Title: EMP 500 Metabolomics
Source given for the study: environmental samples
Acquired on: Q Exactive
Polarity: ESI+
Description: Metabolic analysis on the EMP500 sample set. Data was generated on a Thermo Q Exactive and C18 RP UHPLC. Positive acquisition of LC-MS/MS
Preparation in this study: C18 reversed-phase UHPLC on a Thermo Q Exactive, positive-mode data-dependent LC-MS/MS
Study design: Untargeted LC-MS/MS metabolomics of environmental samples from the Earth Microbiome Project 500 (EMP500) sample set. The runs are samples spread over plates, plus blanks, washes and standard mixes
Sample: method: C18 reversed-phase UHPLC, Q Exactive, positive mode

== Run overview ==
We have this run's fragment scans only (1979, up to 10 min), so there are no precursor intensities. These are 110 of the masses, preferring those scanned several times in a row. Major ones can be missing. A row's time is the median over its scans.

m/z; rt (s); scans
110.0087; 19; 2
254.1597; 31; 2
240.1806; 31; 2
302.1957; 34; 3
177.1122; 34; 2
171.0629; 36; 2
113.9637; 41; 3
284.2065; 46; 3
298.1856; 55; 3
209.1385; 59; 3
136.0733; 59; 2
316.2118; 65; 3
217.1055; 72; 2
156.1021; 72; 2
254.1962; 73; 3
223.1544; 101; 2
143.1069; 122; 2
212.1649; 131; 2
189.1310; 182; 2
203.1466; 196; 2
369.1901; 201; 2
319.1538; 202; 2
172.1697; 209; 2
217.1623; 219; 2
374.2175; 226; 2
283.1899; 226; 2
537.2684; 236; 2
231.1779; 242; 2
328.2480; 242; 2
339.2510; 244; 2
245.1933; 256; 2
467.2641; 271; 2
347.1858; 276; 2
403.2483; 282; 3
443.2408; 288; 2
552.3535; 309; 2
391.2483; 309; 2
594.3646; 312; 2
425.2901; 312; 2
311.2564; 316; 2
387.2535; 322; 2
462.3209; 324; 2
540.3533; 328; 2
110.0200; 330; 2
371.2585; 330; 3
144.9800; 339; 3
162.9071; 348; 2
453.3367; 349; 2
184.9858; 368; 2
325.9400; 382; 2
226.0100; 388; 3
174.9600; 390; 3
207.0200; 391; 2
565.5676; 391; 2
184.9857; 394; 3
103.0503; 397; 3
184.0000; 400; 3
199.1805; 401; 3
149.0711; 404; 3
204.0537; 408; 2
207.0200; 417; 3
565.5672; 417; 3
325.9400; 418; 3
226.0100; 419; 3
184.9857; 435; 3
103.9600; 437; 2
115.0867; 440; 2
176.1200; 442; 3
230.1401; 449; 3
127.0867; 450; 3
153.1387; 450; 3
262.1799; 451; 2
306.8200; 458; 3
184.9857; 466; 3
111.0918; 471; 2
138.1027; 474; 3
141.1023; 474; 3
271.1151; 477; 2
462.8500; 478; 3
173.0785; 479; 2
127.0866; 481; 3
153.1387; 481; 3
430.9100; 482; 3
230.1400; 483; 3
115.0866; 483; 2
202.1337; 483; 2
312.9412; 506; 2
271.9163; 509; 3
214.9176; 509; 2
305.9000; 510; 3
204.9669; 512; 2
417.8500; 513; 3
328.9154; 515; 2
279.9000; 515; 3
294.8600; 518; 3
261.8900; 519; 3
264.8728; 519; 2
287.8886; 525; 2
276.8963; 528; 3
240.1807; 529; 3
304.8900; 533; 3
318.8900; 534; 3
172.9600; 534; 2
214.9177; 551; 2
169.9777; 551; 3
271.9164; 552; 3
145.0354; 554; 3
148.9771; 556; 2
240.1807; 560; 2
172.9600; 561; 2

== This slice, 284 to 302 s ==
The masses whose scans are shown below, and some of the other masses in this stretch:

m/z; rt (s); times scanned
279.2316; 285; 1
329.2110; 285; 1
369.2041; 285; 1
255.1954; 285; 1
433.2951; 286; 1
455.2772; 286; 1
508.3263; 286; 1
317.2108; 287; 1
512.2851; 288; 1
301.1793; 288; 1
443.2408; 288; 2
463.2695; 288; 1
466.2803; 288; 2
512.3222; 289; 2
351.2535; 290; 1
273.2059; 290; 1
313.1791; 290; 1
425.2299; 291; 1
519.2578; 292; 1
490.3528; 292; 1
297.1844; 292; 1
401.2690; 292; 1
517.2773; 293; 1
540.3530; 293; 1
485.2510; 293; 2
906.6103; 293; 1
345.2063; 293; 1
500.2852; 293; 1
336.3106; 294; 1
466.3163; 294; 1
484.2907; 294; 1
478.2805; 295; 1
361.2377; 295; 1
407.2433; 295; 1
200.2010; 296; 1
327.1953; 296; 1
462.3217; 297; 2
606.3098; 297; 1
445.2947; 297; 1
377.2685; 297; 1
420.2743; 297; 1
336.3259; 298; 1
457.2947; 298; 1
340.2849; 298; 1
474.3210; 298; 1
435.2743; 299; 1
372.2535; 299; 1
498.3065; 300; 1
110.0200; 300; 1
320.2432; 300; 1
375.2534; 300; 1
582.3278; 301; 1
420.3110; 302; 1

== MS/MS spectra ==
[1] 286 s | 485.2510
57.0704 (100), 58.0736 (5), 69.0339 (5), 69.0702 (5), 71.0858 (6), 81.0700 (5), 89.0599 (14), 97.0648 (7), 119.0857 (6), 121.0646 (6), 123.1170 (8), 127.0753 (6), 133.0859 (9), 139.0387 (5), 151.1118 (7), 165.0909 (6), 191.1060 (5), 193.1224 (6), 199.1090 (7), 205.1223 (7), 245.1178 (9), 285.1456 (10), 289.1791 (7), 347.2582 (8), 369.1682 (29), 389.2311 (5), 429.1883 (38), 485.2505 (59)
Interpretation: Tentative composition C26H38NaO7+. Confidence 0.51.
Fragment ions: 485.2505 C26H38NaO7+ precursor | 429.1883 C22H30NaO7+ (loss of C4H8) | 369.1682 C20H26NaO5+ | 285.1456 C16H22NaO3+ | 245.1178 C15H17O3+ | 205.1223 C13H17O2+ | 199.1090 C12H16NaO+ | 193.1224 C12H17O2+ | 191.1060 C12H15O2+ | 165.0909 C10H13O2+ | 151.1118 C10H15O+ | 139.0387 C7H7O3+ | 127.0753 C7H11O2+ | 123.1170 C9H15+ | 121.0646 C8H9O+ | 119.0857 C9H11+ | 97.0648 C6H9O+ | 81.0700 C6H9+ | 71.0858 C5H11+ | 69.0702 C5H9+ | 69.0339 C4H5O+ | 57.0704 C4H9+

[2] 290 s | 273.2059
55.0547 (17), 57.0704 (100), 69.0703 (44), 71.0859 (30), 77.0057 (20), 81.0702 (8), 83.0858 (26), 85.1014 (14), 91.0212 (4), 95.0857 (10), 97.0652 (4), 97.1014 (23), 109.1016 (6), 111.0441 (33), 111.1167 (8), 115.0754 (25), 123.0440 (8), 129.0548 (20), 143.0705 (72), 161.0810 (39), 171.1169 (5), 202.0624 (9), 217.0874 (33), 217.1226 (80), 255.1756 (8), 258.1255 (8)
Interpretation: C15H29O4+; most likely C15H28O4 as [M+H]+. No structure assigned. Confidence 0.92.
Fragment ions: 171.1169 C13H15+ | 161.0810 C7H13O4+ | 143.0705 C7H11O3+ | 129.0548 C6H9O3+ | 123.0440 C7H7O2+ | 115.0754 C6H11O2+ | 111.1167 C8H15+ | 111.0441 C6H7O2+ | 109.1016 C8H13+ | 97.1014 C7H13+ | 97.0652 C6H9O+ | 95.0857 C7H11+ | 85.1014 C6H13+ | 83.0858 C6H11+ | 81.0702 C6H9+ | 71.0859 C5H11+ | 69.0703 C5H9+ | 57.0704 C4H9+ | 55.0547 C4H7+

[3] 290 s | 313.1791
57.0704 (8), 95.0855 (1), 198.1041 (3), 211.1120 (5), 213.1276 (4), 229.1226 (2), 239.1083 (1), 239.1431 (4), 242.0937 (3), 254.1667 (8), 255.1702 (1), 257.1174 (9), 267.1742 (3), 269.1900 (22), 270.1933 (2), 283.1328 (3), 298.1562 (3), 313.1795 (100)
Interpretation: The ion is C20H25O3+. Confidence 1.00.
Fragment ions: 313.1795 C20H25O3+ precursor | 298.1562 C19H22O3+• | 283.1328 C18H19O3+ (loss of C2H6) | 269.1900 C19H25O+ (loss of CO2) | 267.1742 C19H23O+ (loss of CH2O2) | 257.1174 C16H17O3+ (loss of C4H8) | 254.1667 C18H22O+• | 242.0937 C15H14O3+• | 239.1431 C17H19O+ (loss of C3H6O2) | 239.1083 C16H15O2+ (loss of C4H10O) | 229.1226 C15H17O2+ (loss of C5H8O) | 213.1276 C15H17O+ | 211.1120 C15H15O+ | 198.1041 C14H14O+• | 95.0855 C7H11+ | 57.0704 C4H9+

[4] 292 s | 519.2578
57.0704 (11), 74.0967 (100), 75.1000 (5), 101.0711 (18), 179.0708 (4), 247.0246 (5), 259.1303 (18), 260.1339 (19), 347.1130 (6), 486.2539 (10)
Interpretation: Fragments with one fitting formula: 101.0711 C4H9N2O+, 74.0967 C4H12N+, 57.0704 C4H9+.

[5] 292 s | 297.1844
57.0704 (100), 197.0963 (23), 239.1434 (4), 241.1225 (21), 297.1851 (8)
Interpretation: Tentative composition C20H25O2+. Confidence 0.72.
Fragment ions: 297.1851 C20H25O2+ precursor | 241.1225 C16H17O2+ (loss of C4H8) | 239.1434 C17H19O+ (loss of C3H6O) | 197.0963 C14H13O+ | 57.0704 C4H9+

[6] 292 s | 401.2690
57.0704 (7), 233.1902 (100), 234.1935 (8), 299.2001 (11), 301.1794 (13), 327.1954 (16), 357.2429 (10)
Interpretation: C25H37O4+; most likely C25H36O4 as [M+H]+. No structure assigned. Confidence 0.87.
Fragment ions: 357.2429 C23H33O3+ (loss of C2H4O) | 327.1954 C21H27O3+ (loss of C4H10O) | 301.1794 C19H25O3+ | 299.2001 C20H27O2+ | 233.1902 C16H25O+ | 57.0704 C4H9+

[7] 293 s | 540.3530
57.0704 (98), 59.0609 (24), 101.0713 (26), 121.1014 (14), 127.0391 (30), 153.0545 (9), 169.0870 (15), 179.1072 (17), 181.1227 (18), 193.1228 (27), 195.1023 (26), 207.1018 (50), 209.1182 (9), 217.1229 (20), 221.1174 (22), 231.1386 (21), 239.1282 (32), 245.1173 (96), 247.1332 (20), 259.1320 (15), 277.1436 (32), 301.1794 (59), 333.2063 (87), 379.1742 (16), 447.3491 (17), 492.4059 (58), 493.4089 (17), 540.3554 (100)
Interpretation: Fragments with one fitting formula: 121.1014 C9H13+, 101.0713 C4H9N2O+, 59.0609 C2H7N2+, 57.0704 C4H9+.

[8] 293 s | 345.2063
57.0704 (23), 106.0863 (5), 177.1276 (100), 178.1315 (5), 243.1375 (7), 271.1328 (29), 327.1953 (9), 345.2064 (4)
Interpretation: The ion is C21H29O4+. Confidence 0.90.
Fragment ions: 345.2064 C21H29O4+ precursor | 327.1953 C21H27O3+ (loss of H2O) | 271.1328 C17H19O3+ (loss of C4H10O) | 243.1375 C16H19O2+ | 177.1276 C12H17O+ | 57.0704 C4H9+

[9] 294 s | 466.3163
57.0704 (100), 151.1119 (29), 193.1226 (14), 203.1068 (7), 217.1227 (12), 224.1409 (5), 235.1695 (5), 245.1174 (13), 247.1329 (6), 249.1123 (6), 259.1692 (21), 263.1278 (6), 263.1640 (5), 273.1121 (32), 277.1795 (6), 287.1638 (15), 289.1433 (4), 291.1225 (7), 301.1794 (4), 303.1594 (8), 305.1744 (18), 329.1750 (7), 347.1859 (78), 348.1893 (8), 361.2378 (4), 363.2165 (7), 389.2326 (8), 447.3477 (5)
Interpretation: C26H44NO6+; most likely C26H40O6 as [M+NH4]+. No structure assigned. Confidence 0.96.
Fragment ions: 389.2326 C23H33O5+ | 363.2165 C21H31O5+ | 361.2378 C22H33O4+ | 305.1744 C18H25O4+ | 277.1795 C17H25O3+ | 263.1640 C16H23O3+ | 263.1278 C15H19O4+ | 259.1692 C17H23O2+ | 249.1123 C14H17O4+ | 247.1329 C15H19O3+ | 245.1174 C15H17O3+ | 235.1695 C15H23O2+ | 217.1227 C14H17O2+ | 203.1068 C13H15O2+ | 193.1226 C12H17O2+ | 151.1119 C10H15O+ | 57.0704 C4H9+

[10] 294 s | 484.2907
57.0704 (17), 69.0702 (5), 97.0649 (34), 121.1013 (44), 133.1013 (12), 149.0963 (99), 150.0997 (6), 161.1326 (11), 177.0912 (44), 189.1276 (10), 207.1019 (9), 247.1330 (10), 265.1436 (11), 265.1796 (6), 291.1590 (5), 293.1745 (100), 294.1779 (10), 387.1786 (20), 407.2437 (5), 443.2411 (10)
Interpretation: C25H42NO8+; most likely C25H38O8 as [M+NH4]+. No structure assigned. Confidence 0.92.
Fragment ions: 407.2437 C23H35O6+ (loss of C2H7NO2) | 293.1745 C17H25O4+ | 291.1590 C17H23O4+ | 265.1796 C16H25O3+ | 265.1436 C15H21O4+ | 247.1330 C15H19O3+ | 207.1019 C12H15O3+ | 189.1276 C13H17O+ | 177.0912 C11H13O2+ | 161.1326 C12H17+ | 149.0963 C10H13O+ | 133.1013 C10H13+ | 121.1013 C9H13+ | 97.0649 C6H9O+ | 69.0702 C5H9+ | 57.0704 C4H9+

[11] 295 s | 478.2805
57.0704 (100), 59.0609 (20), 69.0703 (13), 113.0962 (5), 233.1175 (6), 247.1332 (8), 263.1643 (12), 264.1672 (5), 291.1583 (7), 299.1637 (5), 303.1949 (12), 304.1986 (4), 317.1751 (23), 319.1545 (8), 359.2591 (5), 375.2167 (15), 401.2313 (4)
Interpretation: C26H40NO7+; most likely C26H36O7 as [M+NH4]+. No structure assigned. Confidence 0.83.
Fragment ions: 401.2313 C24H33O5+ (loss of C2H7NO2) | 375.2167 C22H31O5+ | 359.2591 C23H35O3+ | 319.1545 C18H23O5+ | 317.1751 C19H25O4+ | 303.1949 C19H27O3+ | 299.1637 C19H23O3+ | 291.1583 C17H23O4+ | 263.1643 C16H23O3+ | 247.1332 C15H19O3+ | 233.1175 C14H17O3+ | 113.0962 C7H13O+ | 69.0703 C5H9+ | 57.0704 C4H9+

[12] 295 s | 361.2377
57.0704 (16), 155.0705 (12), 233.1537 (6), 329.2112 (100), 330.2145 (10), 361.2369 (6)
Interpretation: C22H33O4+; most likely C22H32O4 as [M+H]+. No structure assigned. Confidence 0.98.
Fragment ions: 361.2369 C22H33O4+ precursor | 329.2112 C21H29O3+ (loss of CH4O) | 233.1537 C15H21O2+ | 155.0705 C8H11O3+ | 57.0704 C4H9+

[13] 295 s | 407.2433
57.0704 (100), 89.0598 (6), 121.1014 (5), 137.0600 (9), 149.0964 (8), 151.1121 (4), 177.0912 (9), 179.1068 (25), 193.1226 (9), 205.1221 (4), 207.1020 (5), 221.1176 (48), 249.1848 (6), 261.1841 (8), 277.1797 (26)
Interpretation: C23H35O6+; most likely C23H34O6 as [M+H]+. No structure assigned. Confidence 0.84.
Fragment ions: 277.1797 C17H25O3+ | 261.1841 C17H25O2+ | 249.1848 C16H25O2+ | 221.1176 C13H17O3+ | 207.1020 C12H15O3+ | 205.1221 C13H17O2+ | 193.1226 C12H17O2+ | 179.1068 C11H15O2+ | 177.0912 C11H13O2+ | 151.1121 C10H15O+ | 149.0964 C10H13O+ | 137.0600 C8H9O2+ | 121.1014 C9H13+ | 57.0704 C4H9+

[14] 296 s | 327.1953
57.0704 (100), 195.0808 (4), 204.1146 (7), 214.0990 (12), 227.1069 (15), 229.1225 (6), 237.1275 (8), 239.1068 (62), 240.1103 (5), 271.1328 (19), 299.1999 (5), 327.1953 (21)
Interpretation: The ion is C21H27O3+. Confidence 1.00.
Fragment ions: 327.1953 C21H27O3+ precursor | 299.1999 C20H27O2+ (loss of CO) | 271.1328 C17H19O3+ (loss of C4H8) | 239.1068 C16H15O2+ (loss of C5H12O) | 237.1275 C17H17O+ (loss of C4H10O2) | 229.1225 C15H17O2+ (loss of C6H10O) | 227.1069 C15H15O2+ | 214.0990 C14H14O2+• | 195.0808 C14H11O+ | 57.0704 C4H9+

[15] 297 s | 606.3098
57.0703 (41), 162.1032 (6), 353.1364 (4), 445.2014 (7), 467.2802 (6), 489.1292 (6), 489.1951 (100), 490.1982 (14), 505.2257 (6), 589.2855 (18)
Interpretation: Mass differences fit NH3 to 589.2855. Fragments with one fitting formula: 57.0703 C4H9+.

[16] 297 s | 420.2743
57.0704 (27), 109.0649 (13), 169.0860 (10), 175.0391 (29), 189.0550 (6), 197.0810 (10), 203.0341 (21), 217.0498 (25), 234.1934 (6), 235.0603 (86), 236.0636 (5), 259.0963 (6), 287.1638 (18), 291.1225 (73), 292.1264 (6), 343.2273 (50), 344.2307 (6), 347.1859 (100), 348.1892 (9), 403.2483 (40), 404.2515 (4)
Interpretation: C24H38NO5+; most likely C24H34O5 as [M+NH4]+. No structure assigned. Confidence 0.99.
Fragment ions: 403.2483 C24H35O5+ (loss of NH3) | 347.1859 C20H27O5+ (loss of C4H11N) | 343.2273 C22H31O3+ (loss of C2H7NO2) | 291.1225 C16H19O5+ | 287.1638 C18H23O3+ | 235.0603 C12H11O5+ | 217.0498 C12H9O4+ | 203.0341 C11H7O4+ | 197.0810 C10H13O4+ | 189.0550 C11H9O3+ | 175.0391 C10H7O3+ | 169.0860 C9H13O3+ | 109.0649 C7H9O+ | 57.0704 C4H9+

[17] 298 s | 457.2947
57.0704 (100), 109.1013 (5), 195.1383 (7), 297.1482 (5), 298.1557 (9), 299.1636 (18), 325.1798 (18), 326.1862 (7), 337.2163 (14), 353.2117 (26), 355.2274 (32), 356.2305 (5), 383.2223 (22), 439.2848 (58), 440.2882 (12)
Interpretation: The ion is C28H41O5+. Confidence 0.98.
Fragment ions: 439.2848 C28H39O4+ (loss of H2O) | 383.2223 C24H31O4+ (loss of C4H10O) | 355.2274 C23H31O3+ | 353.2117 C23H29O3+ | 337.2163 C23H29O2+ | 325.1798 C21H25O3+ | 299.1636 C19H23O3+ | 297.1482 C19H21O3+ | 195.1383 C12H19O2+ | 109.1013 C8H13+ | 57.0704 C4H9+

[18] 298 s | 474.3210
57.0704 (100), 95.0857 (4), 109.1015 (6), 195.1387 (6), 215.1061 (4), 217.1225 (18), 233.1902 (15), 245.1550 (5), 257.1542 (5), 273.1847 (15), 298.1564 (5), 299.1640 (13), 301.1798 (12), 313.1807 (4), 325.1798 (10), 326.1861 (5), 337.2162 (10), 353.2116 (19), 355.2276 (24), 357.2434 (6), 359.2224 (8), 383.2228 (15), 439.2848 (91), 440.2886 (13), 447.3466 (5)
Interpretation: C28H44NO5+; most likely C28H40O5 as [M+NH4]+. No structure assigned. Confidence 0.94.
Fragment ions: 439.2848 C28H39O4+ (loss of H2O + NH3) | 359.2224 C22H31O4+ | 357.2434 C23H33O3+ | 355.2276 C23H31O3+ | 313.1807 C20H25O3+ | 301.1798 C19H25O3+ | 299.1640 C19H23O3+ | 273.1847 C18H25O2+ | 257.1542 C17H21O2+ | 245.1550 C16H21O2+ | 233.1902 C16H25O+ | 217.1225 C14H17O2+ | 215.1061 C14H15O2+ | 195.1387 C12H19O2+ | 109.1015 C8H13+ | 95.0857 C7H11+ | 57.0704 C4H9+

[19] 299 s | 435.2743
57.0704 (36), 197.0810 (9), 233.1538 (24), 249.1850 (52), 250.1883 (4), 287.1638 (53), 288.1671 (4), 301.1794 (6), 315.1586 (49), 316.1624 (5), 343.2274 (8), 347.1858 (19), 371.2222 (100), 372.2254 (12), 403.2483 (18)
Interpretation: C25H39O6+; most likely C25H38O6 as [M+H]+. No structure assigned. Confidence 0.89.
Fragment ions: 403.2483 C24H35O5+ (loss of CH4O) | 371.2222 C23H31O4+ | 347.1858 C20H27O5+ (loss of C5H12O) | 343.2274 C22H31O3+ (loss of C3H8O3) | 301.1794 C19H25O3+ | 287.1638 C18H23O3+ | 249.1850 C16H25O2+ | 233.1538 C15H21O2+ | 197.0810 C10H13O4+ | 57.0704 C4H9+

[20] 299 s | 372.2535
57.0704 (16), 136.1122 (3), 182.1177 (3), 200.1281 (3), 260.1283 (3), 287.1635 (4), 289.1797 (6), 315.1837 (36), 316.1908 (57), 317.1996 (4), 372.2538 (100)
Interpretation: C23H34NO3+; most likely C23H33NO3 as [M+H]+. No structure assigned. Confidence 0.81.
Chance of each structure for C23H33NO3 [M+H]+: Cc1c(O)c(=O)ccn1CCCc1cc(C(C)(C)C)c(O)c(C(C)(C)C)c1: 0.38 | other: 0.62
Fragment ions: 372.2538 C23H34NO3+ precursor | 316.1908 C19H26NO3+ (loss of C4H8) | 315.1837 C19H25NO3+• | 289.1797 C18H25O3+ (loss of C5H9N) | 287.1635 C18H23O3+ (loss of C5H11N) | 260.1283 C15H18NO3+ | 200.1281 C10H18NO3+ | 182.1177 C10H16NO2+ | 136.1122 C9H14N+ | 57.0704 C4H9+

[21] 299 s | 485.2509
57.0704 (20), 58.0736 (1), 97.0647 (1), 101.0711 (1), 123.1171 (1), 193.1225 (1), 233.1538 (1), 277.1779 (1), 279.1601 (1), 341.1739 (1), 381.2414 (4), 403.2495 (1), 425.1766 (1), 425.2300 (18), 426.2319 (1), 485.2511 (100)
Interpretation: Tentative composition C26H38NaO7+. Confidence 0.57.
Fragment ions: 485.2511 C26H38NaO7+ precursor | 425.2300 C24H34NaO5+ (loss of C2H4O2) | 403.2495 C24H35O5+ (loss of C2H3NaO2) | 279.1601 C16H23O4+ | 277.1779 C15H26NaO3+ | 233.1538 C15H21O2+ | 193.1225 C12H17O2+ | 123.1171 C9H15+ | 97.0647 C6H9O+ | 57.0704 C4H9+

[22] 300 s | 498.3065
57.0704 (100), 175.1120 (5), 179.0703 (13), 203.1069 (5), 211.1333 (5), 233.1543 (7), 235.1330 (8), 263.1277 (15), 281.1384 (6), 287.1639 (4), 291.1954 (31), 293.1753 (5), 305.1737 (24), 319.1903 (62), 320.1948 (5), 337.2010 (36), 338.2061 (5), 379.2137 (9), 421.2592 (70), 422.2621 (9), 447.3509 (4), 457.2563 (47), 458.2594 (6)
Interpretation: C26H44NO8+; most likely C26H40O8 as [M+NH4]+. No structure assigned. Confidence 0.99.
Fragment ions: 421.2592 C24H37O6+ (loss of C2H7NO2) | 379.2137 C21H31O6+ | 337.2010 C19H29O5+ | 319.1903 C19H27O4+ | 305.1737 C18H25O4+ | 293.1753 C17H25O4+ | 291.1954 C18H27O3+ | 281.1384 C15H21O5+ | 263.1277 C15H19O4+ | 235.1330 C14H19O3+ | 233.1543 C15H21O2+ | 211.1333 C12H19O3+ | 203.1069 C13H15O2+ | 179.0703 C10H11O3+ | 175.1120 C12H15O+ | 57.0704 C4H9+

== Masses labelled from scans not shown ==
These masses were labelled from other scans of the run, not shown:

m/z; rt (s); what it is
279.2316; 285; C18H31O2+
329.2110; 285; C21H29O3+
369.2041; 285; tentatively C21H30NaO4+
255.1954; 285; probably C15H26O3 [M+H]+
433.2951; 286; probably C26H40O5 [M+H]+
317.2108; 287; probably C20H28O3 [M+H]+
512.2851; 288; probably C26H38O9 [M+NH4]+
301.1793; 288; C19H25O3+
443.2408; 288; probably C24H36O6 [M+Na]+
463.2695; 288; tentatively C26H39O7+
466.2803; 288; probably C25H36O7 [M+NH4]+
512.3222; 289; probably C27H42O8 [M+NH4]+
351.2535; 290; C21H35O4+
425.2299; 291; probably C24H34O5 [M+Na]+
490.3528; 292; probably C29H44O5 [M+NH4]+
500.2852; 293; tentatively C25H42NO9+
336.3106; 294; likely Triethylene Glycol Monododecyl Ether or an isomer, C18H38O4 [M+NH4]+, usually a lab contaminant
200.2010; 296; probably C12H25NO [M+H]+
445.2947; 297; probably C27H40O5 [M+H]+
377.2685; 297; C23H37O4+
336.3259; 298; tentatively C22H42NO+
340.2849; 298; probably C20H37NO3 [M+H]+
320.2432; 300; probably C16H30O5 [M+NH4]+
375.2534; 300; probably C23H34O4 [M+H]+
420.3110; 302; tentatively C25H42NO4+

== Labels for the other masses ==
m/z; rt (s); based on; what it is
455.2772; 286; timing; probably [M+Na]+ of the molecule that gives 433.2951 (C26H40O5)
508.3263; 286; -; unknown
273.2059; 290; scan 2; probably C15H28O4 [M+H]+
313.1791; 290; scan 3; C20H25O3+
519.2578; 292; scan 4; unknown
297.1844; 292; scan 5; tentatively C20H25O2+
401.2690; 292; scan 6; probably C25H36O4 [M+H]+
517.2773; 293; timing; probably [M+Na]+ of the molecule that gives 512.3222 (C27H42O8)
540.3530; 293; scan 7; unknown
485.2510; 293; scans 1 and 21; tentatively C26H38NaO7+
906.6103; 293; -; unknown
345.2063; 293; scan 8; C21H29O4+
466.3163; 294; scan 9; probably C26H40O6 [M+NH4]+
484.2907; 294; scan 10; probably C25H38O8 [M+NH4]+
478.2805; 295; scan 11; probably C26H36O7 [M+NH4]+
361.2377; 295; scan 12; probably C22H32O4 [M+H]+
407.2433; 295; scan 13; probably C23H34O6 [M+H]+
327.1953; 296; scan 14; C21H27O3+
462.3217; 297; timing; probably [M+NH4]+ of the molecule that gives 445.2947 (C27H40O5)
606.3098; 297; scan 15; unknown
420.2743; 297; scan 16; probably C24H34O5 [M+NH4]+
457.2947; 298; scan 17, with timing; probably [M+H]+ of the molecule that gives 474.3210 (C28H40O5)
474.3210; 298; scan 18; probably C28H40O5 [M+NH4]+
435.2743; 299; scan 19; probably C25H38O6 [M+H]+
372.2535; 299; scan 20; probably C23H33NO3 [M+H]+
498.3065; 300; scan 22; probably C26H40O8 [M+NH4]+
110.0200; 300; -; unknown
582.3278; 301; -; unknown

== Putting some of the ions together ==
- At 286 s, 2 masses probably come from one molecule, C26H40O5: 433.2951 [M+H]+ and 455.2772 [M+Na]+.
- At 289 s, 2 masses probably come from one molecule, C27H42O8: 512.3222 [M+NH4]+ and 517.2773 [M+Na]+.
- At 297 s, 2 masses probably come from one molecule, C27H40O5: 445.2947 [M+H]+ and 462.3217 [M+NH4]+.
- At 298 s, 2 masses probably come from one molecule, C28H40O5: 474.3210 [M+NH4]+ and 457.2947 [M+H]+.